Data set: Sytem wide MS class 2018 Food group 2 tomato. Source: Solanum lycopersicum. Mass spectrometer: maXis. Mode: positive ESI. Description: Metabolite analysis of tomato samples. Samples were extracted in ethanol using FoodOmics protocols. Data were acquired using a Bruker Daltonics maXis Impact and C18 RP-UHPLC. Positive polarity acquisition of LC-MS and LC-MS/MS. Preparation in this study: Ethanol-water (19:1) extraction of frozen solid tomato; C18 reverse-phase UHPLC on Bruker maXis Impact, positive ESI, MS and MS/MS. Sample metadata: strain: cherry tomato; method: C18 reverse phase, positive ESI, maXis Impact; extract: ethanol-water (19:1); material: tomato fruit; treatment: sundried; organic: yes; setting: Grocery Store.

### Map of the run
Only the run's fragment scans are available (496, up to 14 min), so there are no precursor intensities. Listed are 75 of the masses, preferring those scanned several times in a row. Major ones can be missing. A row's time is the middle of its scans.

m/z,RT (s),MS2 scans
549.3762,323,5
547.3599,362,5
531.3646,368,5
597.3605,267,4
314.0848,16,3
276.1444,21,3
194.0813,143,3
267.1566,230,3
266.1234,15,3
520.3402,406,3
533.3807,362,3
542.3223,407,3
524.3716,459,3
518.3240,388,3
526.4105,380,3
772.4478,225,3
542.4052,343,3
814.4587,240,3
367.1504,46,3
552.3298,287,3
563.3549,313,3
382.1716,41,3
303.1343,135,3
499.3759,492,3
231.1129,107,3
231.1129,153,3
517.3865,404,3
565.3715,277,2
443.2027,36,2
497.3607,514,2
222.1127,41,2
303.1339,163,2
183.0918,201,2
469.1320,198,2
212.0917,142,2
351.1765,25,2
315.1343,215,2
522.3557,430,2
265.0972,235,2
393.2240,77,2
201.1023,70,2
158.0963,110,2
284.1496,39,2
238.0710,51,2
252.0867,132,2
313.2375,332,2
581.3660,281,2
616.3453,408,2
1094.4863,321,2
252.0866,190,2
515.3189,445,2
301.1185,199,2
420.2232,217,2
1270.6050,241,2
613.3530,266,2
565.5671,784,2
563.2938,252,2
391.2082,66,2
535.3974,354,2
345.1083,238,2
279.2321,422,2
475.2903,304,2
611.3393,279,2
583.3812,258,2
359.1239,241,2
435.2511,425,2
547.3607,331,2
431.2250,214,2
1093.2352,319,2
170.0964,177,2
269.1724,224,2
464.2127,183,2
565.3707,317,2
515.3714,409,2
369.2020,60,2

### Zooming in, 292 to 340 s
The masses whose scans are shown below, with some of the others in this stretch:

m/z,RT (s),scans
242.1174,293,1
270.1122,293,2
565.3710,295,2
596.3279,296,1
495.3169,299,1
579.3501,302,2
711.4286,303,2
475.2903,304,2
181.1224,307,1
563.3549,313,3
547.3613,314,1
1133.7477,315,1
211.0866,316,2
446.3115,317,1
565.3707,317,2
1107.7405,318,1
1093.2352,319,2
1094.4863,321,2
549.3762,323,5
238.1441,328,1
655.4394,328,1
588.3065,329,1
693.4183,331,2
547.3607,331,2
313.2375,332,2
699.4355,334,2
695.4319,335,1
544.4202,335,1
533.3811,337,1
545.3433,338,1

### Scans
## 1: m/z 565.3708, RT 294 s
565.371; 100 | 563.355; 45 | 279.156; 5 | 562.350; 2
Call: Candidate ion formulas, none certain: C30H54NaO8+ 0.35.

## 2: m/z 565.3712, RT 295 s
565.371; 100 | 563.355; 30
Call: Not annotated.

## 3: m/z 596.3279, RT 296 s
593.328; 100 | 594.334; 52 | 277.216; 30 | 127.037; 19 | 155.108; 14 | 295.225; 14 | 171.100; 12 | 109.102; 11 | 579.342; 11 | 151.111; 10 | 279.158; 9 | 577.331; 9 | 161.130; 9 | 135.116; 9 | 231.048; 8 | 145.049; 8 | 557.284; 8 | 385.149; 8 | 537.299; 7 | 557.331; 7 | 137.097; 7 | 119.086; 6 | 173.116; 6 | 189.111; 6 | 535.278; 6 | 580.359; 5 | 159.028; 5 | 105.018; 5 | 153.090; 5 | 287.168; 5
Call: Small ions: 137.097 C9H13O+, 119.086 C9H11+.

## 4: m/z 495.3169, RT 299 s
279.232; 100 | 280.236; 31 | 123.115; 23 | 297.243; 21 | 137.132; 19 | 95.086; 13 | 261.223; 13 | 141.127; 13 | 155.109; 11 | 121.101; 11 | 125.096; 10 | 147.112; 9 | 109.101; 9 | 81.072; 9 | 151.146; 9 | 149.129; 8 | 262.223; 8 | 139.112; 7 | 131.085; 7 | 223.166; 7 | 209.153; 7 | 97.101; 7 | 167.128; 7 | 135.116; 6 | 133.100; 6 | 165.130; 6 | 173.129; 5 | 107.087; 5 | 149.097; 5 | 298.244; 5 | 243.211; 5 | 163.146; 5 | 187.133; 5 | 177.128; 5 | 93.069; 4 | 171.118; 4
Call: Small ions: 173.129 C8H17N2O2+, 147.112 C6H15N2O2+, 139.112 C9H15O+, 137.132 C10H17+, 135.116 C10H15+, 131.085 C10H11+, 121.101 C9H13+, 109.101 C8H13+, 97.101 C7H13+, 95.086 C7H11+.

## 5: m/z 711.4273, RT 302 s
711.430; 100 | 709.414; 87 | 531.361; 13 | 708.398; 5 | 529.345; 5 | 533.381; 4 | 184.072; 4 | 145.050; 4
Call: Tentative composition C36H64NaO12+.

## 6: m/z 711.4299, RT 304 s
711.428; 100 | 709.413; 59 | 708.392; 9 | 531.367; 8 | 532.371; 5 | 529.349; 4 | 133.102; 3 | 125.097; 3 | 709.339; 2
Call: Tentative composition C36H64NaO12+.

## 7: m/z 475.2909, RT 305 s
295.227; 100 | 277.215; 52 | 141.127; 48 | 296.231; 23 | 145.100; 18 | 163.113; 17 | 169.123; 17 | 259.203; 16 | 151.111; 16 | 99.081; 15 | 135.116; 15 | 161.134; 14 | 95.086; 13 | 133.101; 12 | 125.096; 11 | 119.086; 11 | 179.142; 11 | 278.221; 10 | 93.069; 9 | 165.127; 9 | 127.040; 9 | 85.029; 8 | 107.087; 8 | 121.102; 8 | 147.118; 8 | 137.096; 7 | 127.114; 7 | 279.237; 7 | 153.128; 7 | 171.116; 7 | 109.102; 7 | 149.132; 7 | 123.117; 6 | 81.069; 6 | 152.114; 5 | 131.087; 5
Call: Tentative composition C24H43O9+.
Fragment ions: 295.227 = C18H31O3+; 171.116 = C13H15+; 169.123 = C10H17O2+; 165.127 = C11H17O+; 163.113 = C11H15O+; 153.128 = C10H17O+; 151.111 = C10H15O+; 149.132 = C11H17+; 147.118 = C11H15+; 145.100 = C11H13+; 141.127 = C9H17O+; 137.096 = C9H13O+; 135.116 = C10H15+; 133.101 = C10H13+; 127.040 = C6H7O3+; 125.096 = C8H13O+; 123.117 = C9H15+; 121.102 = C9H13+; 119.086 = C9H11+; 99.081 = C6H11O+; 95.086 = C7H11+; 93.069 = C7H9+; 85.029 = C4H5O2+; 81.069 = C6H9+

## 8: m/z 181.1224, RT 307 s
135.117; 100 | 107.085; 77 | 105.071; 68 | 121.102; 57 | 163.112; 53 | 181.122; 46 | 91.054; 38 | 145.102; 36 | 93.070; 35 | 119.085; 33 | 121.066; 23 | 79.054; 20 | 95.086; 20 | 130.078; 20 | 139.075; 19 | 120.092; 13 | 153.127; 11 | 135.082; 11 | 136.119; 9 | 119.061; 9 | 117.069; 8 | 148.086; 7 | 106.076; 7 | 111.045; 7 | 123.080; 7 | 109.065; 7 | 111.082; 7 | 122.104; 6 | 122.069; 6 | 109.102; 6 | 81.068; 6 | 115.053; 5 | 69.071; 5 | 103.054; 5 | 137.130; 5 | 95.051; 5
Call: Likely Dihydroactinidiolide, CC1(C)CCCC2(C)OC(=O)C=C12 (C11H16O2, [M+H]+). Likely class: Benzofurans.
Fragment ions: 181.122 = precursor; 163.112 = C11H15O+; 153.127 = C10H17O+; 145.102 = C11H13+; 139.075 = C8H11O2+; 135.117 = C10H15+; 130.078 = C10H10+•; 123.080 = C8H11O+; 121.102 = C9H13+; 119.085 = C9H11+; 111.045 = C6H7O2+; 109.065 = C7H9O+; 107.085 = C8H11+; 105.071 = C8H9+; 103.054 = C8H7+; 95.086 = C7H11+; 93.070 = C7H9+; 91.054 = C7H7+; 79.054 = C6H7+; 69.071 = C5H9+
Ranked candidates for C11H16O2 [M+H]+: Dihydroactinidiolide, CC1(C)CCCC2(C)OC(=O)C=C12 (81%); not listed (19%)

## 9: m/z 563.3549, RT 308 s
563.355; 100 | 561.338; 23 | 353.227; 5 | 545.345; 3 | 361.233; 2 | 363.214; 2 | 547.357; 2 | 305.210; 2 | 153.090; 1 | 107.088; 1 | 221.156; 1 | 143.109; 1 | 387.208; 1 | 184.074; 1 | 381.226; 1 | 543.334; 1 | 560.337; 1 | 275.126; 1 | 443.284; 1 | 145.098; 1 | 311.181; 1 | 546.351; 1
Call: Tentative composition C30H52NaO8+.

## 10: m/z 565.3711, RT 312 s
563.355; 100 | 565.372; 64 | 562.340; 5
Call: Tentative composition C30H54NaO8+. Another ion of the same compound would help confirm this.

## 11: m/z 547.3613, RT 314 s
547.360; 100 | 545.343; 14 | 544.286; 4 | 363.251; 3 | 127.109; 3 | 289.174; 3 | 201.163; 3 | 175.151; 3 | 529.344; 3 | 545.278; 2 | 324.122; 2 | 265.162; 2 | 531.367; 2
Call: Tentative composition C30H52NaO7+.

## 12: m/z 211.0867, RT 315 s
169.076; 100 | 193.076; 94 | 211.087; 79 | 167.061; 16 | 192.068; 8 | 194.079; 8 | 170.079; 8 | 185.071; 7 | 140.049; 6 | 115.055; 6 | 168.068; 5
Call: Level 2: 1-acetyl beta carboline | C13H10N2O | [M+H]+ | CC(=O)c1nccc2c1[nH]c1ccccc12 Isomers are not excluded.
Fragment ions: 211.087 = precursor; 193.076 = C13H9N2+; 185.071 = C11H9N2O+; 169.076 = C11H9N2+; 167.061 = C11H7N2+

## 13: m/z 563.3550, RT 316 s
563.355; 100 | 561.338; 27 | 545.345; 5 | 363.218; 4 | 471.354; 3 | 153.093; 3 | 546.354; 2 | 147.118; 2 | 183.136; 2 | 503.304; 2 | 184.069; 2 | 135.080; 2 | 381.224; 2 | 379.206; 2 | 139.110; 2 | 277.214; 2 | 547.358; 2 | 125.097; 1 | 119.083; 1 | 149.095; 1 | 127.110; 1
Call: Tentative composition C30H52NaO8+. A better scan would help confirm this.

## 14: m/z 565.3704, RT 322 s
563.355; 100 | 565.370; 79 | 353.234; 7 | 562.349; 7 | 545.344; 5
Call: Unassigned.

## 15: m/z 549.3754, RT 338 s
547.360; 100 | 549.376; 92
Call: Candidate ion formulas, none certain: C27H53N2O9+ 0.48.

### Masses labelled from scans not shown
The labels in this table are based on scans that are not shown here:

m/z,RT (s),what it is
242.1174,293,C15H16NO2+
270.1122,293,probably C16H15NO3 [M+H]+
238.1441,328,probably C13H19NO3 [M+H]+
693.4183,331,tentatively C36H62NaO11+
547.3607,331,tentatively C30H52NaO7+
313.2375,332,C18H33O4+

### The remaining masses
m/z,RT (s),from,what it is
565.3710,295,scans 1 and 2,no label
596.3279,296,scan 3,no label
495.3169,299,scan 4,no label
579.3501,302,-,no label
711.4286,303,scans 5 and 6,tentatively C36H64NaO12+
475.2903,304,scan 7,tentatively C24H43O9+
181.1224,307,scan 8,"likely Dihydroactinidiolide, C11H16O2 [M+H]+"
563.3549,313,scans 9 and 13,tentatively C30H52NaO8+
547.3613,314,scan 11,tentatively C30H52NaO7+
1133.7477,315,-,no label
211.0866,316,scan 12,"putatively 1-acetyl beta carboline, C13H10N2O [M+H]+"
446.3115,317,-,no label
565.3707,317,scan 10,tentatively C30H54NaO8+
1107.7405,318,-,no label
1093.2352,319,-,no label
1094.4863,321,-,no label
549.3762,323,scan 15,no label
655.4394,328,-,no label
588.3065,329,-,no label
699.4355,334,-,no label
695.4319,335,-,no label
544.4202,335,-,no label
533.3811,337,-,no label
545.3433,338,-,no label